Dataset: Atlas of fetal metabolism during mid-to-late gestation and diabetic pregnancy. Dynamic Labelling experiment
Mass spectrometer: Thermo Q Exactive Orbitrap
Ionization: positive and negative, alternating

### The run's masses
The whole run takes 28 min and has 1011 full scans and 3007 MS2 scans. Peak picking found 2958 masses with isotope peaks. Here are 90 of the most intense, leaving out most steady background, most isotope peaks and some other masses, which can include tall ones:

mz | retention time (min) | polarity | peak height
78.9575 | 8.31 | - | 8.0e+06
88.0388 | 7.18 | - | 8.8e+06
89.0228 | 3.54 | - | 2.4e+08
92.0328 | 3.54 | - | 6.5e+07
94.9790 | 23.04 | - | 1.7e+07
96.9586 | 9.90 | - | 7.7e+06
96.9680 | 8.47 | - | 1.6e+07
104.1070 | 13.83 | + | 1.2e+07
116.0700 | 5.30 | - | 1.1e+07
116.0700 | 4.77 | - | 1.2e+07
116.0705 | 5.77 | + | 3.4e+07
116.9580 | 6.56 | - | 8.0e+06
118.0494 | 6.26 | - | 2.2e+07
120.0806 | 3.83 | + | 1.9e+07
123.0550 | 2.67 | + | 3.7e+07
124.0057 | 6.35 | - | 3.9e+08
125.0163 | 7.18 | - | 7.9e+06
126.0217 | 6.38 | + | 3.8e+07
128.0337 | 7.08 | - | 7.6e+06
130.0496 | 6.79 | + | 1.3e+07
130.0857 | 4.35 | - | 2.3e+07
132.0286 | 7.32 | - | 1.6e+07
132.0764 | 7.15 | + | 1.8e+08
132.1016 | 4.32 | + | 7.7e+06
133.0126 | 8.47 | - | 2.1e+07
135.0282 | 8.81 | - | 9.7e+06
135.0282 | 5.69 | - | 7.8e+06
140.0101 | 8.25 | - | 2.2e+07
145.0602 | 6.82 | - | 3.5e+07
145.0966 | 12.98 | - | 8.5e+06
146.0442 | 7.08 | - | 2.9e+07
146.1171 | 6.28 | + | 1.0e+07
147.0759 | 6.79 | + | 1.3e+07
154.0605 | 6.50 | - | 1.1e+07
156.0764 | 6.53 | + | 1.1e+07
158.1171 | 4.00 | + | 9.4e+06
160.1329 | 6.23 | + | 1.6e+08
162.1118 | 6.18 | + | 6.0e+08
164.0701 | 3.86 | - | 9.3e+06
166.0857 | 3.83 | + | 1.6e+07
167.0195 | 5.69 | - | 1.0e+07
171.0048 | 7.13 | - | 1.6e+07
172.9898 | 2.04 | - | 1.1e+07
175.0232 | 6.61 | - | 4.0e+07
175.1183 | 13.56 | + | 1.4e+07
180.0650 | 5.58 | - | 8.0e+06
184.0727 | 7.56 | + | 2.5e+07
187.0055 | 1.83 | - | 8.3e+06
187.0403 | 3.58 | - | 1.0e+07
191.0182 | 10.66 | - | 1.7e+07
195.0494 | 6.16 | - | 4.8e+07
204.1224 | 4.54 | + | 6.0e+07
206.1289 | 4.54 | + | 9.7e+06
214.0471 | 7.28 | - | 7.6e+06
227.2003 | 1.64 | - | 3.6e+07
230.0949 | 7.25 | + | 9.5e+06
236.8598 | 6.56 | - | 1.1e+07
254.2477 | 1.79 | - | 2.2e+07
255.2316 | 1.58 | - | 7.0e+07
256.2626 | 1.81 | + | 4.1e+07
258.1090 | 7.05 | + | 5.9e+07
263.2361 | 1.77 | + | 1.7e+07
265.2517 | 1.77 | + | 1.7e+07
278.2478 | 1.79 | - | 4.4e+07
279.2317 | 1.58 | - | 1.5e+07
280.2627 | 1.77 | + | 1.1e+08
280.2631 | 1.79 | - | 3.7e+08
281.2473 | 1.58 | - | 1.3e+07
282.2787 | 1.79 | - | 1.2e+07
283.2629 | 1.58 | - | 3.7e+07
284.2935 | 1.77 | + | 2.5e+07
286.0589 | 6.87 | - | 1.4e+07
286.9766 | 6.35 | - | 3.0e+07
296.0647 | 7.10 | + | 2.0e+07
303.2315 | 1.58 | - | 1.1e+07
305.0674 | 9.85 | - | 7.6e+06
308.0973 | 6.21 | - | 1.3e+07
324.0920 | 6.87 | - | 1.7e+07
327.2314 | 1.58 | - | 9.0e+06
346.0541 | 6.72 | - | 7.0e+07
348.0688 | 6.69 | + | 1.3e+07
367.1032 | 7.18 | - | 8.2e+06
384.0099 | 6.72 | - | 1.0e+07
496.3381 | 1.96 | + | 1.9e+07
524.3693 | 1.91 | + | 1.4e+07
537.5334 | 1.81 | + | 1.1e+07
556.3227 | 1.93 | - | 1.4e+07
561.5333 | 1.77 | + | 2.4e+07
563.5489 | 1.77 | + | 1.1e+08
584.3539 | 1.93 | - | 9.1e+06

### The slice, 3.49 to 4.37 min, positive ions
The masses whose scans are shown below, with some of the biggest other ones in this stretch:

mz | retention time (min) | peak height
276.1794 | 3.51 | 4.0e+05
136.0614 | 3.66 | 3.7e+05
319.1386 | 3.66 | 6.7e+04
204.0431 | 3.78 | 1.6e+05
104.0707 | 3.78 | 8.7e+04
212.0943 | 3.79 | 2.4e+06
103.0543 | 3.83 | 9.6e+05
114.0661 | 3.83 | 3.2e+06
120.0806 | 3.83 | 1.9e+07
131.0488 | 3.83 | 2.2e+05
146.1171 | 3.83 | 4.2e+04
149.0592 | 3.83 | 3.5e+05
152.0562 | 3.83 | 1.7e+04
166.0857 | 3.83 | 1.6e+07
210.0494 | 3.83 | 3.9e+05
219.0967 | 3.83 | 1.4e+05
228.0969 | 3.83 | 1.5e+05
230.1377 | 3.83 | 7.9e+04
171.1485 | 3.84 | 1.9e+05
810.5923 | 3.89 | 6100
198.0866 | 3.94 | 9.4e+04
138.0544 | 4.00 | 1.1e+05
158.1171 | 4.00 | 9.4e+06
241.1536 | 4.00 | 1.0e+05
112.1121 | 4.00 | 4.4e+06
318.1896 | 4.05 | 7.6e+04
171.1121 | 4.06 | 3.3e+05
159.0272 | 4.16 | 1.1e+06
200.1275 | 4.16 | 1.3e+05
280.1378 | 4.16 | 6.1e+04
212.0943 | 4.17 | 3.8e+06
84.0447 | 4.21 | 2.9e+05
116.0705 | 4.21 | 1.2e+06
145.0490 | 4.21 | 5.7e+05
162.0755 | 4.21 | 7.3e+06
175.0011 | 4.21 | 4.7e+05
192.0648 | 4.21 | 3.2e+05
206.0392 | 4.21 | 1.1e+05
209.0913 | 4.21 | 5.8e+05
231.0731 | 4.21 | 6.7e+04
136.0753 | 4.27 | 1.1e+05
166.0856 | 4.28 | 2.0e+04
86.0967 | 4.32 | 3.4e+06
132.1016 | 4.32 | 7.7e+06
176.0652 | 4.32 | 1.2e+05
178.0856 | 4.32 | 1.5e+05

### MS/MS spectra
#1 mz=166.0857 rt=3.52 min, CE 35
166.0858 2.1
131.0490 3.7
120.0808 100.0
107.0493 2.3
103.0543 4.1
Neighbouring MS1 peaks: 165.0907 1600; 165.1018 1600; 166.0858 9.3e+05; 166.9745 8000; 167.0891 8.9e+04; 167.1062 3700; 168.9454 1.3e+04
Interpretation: [M+H]+ of C9H11NO2: Phenylalanine, NC(Cc1ccccc1)C(=O)O. (p = 0.94).
Ranked candidates for C9H11NO2 [M+H]+: Phenylalanine, NC(Cc1ccccc1)C(=O)O (94%) | none of these (6%)

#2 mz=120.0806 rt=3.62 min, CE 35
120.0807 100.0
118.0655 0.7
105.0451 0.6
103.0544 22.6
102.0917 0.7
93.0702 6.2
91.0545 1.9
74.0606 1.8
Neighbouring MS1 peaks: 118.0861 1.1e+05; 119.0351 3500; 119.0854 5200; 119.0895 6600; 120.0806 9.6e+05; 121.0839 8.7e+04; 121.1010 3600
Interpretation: Elutes with scan 1, whose fragments include this mass, so it may be a piece broken off in the ion source. From this scan alone: Assigned ions: 103.0544 C8H7+, 93.0702 C7H9+. Composition C8H10N+; not identified further. (p = 1.00)

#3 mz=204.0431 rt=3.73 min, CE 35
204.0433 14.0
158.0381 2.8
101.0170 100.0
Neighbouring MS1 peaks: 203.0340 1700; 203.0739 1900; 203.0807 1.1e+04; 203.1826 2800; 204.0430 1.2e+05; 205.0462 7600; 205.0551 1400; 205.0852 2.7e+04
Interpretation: C6H10N3O3S+; most likely C6H9N3O3S as [M+H]+. No structure assigned. (p = 0.99). Class: Carboxylic acids and derivatives.
Ranked candidates for C6H9N3O3S [M+H]+: NC1=NC(C(=O)NCC(=O)O)CS1 (in silico) (14%) | none of these (86%)

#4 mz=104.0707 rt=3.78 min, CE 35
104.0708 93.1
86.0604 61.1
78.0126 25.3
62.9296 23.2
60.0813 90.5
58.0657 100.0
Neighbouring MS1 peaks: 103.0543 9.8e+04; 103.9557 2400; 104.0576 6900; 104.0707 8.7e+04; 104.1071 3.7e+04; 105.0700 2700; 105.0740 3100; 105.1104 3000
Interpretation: Fragments: 86.0604 C4H8NO+, 60.0813 C3H10N+, 58.0657 C3H8N+. Composition C4H10NO2+; not identified further. (p = 0.97)

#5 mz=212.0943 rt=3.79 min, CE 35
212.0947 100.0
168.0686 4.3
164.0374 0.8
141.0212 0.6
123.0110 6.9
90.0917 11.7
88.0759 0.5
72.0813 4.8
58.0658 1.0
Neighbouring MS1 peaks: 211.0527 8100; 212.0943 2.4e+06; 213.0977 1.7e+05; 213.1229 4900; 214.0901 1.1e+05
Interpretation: Assigned ions: 168.0686 C5H14NO3S+, 123.0110 C3H7O3S+, 90.0917 C4H12NO+, 72.0813 C4H10N+. Composition C7H18NO4S+; not identified further. (p = 1.00) Class: Organic sulfonic acids and derivatives.

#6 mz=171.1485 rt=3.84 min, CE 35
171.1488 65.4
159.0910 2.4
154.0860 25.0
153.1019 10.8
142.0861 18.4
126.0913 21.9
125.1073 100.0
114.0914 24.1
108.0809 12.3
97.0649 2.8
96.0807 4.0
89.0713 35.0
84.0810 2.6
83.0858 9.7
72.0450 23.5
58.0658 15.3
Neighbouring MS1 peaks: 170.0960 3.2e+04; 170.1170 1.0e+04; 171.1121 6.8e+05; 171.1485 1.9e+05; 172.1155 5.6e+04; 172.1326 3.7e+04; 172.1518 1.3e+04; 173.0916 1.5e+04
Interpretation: Neutral losses: C2H6O to 125.1073. C9H19N2O+; most likely C9H18N2O as [M+H]+. No structure assigned. (p = 0.77) The spectrum may be mixed.

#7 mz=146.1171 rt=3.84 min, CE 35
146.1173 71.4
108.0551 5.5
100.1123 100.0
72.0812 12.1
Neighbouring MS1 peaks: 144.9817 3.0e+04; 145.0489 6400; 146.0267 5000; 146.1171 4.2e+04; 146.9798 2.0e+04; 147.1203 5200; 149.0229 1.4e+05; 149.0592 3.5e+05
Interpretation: Assigned ions: 100.1123 C6H14N+, 72.0812 C4H10N+. Composition C7H16NO2+; not identified further. (p = 1.00) Class: Carboxylic acids and derivatives.

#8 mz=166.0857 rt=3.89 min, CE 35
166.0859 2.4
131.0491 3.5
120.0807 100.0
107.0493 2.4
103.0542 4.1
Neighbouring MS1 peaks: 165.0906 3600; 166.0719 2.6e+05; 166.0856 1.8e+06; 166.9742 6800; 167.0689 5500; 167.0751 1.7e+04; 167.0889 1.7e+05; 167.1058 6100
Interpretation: Assigned ions: 120.0807 C8H10N+, 103.0542 C8H7+. [M+H]+ of C9H11NO2: Phenylalanine, NC(Cc1ccccc1)C(=O)O. (p = 0.94). Class: Carboxylic acids and derivatives.
Ranked candidates for C9H11NO2 [M+H]+: Phenylalanine, NC(Cc1ccccc1)C(=O)O (94%) | none of these (6%)

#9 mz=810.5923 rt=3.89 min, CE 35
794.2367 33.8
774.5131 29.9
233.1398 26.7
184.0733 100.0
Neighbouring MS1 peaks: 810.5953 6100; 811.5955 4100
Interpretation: Ion formula probably C46H85NO8P+. A better scan would help confirm this. (p = 0.69)

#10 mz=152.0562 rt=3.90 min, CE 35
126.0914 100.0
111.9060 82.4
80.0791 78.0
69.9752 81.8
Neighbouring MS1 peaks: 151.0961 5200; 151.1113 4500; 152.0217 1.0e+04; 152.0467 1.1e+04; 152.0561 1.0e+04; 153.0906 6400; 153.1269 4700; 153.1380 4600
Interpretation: Ion formula probably C5H6N5O+. Much of the strong signal is not assigned to this ion. The spectrum may be mixed.

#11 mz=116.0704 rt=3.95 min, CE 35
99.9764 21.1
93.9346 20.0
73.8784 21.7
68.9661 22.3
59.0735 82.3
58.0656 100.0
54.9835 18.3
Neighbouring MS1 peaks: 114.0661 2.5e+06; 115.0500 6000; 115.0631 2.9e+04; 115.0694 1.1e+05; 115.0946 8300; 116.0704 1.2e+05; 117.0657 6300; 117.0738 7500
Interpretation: Ion formula probably C5H10NO2+. May be an in-source fragment. (p = 0.75)

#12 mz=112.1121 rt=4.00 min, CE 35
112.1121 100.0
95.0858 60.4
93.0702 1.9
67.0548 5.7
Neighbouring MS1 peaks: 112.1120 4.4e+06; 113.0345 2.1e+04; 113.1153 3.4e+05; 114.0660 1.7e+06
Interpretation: Fragment formulas: 95.0858 C7H11+, 67.0548 C5H7+. Composition C7H14N+; not identified further. (p = 1.00)

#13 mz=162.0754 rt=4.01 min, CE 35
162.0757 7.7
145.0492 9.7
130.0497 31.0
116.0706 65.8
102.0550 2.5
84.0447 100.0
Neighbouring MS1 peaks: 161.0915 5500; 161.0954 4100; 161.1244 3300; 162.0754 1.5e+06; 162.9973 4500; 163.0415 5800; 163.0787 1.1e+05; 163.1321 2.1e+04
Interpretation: The precursor loses H3N (ammonia) to 145.0492, CH4O (methanol) to 130.0497, CH2O2 (formic acid (or H2O + CO)) to 116.0706. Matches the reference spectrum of Glutamic acid gamma methyl ester. Formula C6H11NO4, ion [M+H]+, structure COC(=O)CCC(N)C(=O)O.

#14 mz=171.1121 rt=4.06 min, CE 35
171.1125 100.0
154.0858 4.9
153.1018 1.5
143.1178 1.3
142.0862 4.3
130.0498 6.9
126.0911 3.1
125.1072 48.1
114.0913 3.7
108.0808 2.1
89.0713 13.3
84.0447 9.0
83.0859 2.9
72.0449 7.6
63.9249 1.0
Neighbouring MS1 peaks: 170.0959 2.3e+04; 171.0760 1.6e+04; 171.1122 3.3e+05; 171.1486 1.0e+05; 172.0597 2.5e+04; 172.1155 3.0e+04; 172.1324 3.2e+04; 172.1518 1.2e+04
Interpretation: Assigned product ions: 154.0858 C8H12NO2+, 142.0862 C7H12NO2+, 125.1072 C7H13N2+, 89.0713 C3H9N2O+, 84.0447 C4H6NO+, 72.0449 C3H6NO+. Composition C8H15N2O2+; not identified further. (p = 0.99)

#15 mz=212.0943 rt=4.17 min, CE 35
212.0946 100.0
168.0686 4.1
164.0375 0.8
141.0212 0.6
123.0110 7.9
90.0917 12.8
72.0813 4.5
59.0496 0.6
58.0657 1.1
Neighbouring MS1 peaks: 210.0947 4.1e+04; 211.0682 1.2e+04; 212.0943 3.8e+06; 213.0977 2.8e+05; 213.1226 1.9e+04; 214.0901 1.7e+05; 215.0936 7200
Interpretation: Assigned product ions: 123.0110 C3H7O3S+, 90.0917 C4H12NO+. Composition C7H18NO4S+; not identified further. (p = 1.00) Class: Organic sulfonic acids and derivatives.

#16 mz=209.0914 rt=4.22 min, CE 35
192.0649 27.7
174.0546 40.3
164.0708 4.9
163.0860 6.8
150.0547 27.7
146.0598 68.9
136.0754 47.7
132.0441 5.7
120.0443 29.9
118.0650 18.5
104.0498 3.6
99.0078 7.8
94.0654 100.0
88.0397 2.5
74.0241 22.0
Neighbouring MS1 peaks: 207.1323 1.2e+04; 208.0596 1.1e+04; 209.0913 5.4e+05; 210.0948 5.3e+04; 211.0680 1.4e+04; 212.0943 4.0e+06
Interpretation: Fragment formulas: 146.0598 C9H8NO+, 94.0654 C6H8N+. Neutral formula C10H12N2O3 ([M+H]+); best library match Kynurenine, SMILES Nc1ccccc1C(=O)CC(N)C(=O)O. Belongs to Organic oxygen compounds > Organooxygen compounds.

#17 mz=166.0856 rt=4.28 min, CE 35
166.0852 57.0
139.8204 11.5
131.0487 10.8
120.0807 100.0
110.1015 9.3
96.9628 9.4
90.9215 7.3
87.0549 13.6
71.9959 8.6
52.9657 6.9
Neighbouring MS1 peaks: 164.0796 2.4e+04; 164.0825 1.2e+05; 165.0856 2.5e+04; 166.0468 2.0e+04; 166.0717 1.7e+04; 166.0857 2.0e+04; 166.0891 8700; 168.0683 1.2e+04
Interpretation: Peaks explained: 131.0487 C9H7O+, 120.0807 C8H10N+. C9H12NO2+; most likely C9H11NO2 as [M+H]+. No structure assigned. (p = 0.97).
Ranked candidates for C9H11NO2 [M+H]+: Phenylalanine, NC(Cc1ccccc1)C(=O)O (46%) | none of these (54%)

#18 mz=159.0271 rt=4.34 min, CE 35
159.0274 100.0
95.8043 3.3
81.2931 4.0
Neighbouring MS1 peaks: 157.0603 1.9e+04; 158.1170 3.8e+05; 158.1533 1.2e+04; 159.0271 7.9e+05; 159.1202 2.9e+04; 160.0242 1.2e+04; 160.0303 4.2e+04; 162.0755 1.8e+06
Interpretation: Composition C5H4N4NaO+; not identified further. Another ion of the same compound would help confirm this.

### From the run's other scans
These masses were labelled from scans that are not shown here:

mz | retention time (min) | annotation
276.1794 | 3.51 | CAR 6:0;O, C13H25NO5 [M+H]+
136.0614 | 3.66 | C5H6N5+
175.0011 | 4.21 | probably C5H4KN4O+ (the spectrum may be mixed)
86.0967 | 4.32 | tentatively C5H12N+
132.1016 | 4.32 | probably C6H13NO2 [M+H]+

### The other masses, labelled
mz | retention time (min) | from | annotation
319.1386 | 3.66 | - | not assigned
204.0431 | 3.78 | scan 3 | probably C6H9N3O3S [M+H]+
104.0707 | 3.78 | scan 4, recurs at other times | C4H10NO2+ (perhaps background, or a peak's tail)
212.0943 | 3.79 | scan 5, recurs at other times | C7H18NO4S+ (perhaps background, or a peak's tail)
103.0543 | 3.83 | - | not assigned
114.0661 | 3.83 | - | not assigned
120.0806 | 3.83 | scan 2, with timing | C8H10N+, probably an in-source fragment of the molecule that gives 166.0857 (Phenylalanine)
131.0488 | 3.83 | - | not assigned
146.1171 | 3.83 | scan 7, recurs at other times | C7H16NO2+ (perhaps background, or a peak's tail)
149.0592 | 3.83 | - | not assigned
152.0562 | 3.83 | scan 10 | tentatively C5H6N5O+ (the spectrum may be mixed)
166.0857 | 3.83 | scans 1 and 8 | Phenylalanine, C9H11NO2 [M+H]+
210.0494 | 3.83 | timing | probably [M+2Na-H]+ of the molecule that gives 166.0857 (Phenylalanine)
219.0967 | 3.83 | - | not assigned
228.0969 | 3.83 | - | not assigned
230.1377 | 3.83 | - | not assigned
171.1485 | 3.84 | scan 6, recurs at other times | probably C9H18N2O [M+H]+ (the spectrum may be mixed) (perhaps background, or a peak's tail)
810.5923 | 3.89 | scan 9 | tentatively C46H85NO8P+
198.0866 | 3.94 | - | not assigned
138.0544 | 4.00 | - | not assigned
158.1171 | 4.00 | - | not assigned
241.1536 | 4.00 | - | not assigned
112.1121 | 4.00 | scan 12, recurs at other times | C7H14N+ (perhaps background, or a peak's tail)
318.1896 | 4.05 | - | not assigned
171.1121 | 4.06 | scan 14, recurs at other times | C8H15N2O2+ (perhaps background, or a peak's tail)
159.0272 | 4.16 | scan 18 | probably C5H4N4NaO+
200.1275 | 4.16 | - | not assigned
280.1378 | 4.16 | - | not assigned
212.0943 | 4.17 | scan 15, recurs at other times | C7H18NO4S+ (perhaps background, or a peak's tail)
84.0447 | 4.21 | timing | probably an in-source fragment of the molecule that gives 162.0755 (putatively Glutamic acid gamma methyl ester)
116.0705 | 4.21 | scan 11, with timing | C5H10NO2+, probably an in-source fragment of the molecule that gives 162.0755 (putatively Glutamic acid gamma methyl ester)
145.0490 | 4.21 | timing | probably [M+H-NH3]+ of the molecule that gives 162.0755 (putatively Glutamic acid gamma methyl ester)
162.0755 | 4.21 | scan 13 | putatively Glutamic acid gamma methyl ester, C6H11NO4 [M+H]+
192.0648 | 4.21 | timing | probably [M+H-NH3]+ of the molecule that gives 209.0913 (putatively Kynurenine)
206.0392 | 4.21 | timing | probably [M+2Na-H]+ of the molecule that gives 162.0755 (putatively Glutamic acid gamma methyl ester)
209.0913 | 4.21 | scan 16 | putatively Kynurenine, C10H12N2O3 [M+H]+
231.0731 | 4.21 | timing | probably [M+Na]+ of the molecule that gives 209.0913 (putatively Kynurenine)
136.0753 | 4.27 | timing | probably an in-source fragment of the molecule that gives 209.0913 (putatively Kynurenine)
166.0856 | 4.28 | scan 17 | probably C9H11NO2 [M+H]+
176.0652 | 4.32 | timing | probably [M+2Na-H]+ of the molecule that gives 132.1016 (C6H13NO2)
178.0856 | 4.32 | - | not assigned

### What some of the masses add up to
- At 3.83 min, 3 masses probably come from one molecule, Phenylalanine (C9H11NO2): 166.0857 [M+H]+, 210.0494 [M+2Na-H]+ and 120.0806 fragment.
- At 4.21 min, 5 masses probably come from one molecule, putatively Glutamic acid gamma methyl ester (C6H11NO4): 162.0755 [M+H]+, 206.0392 [M+2Na-H]+, 145.0490 [M+H-NH3]+, 84.0447 fragment and 116.0705 fragment.
- At 4.21 min, 4 masses probably come from one molecule, putatively Kynurenine (C10H12N2O3): 209.0913 [M+H]+, 231.0731 [M+Na]+, 192.0648 [M+H-NH3]+ and 136.0753 fragment.
- At 4.32 min, 2 masses probably come from one molecule, C6H13NO2: 132.1016 [M+H]+ and 176.0652 [M+2Na-H]+.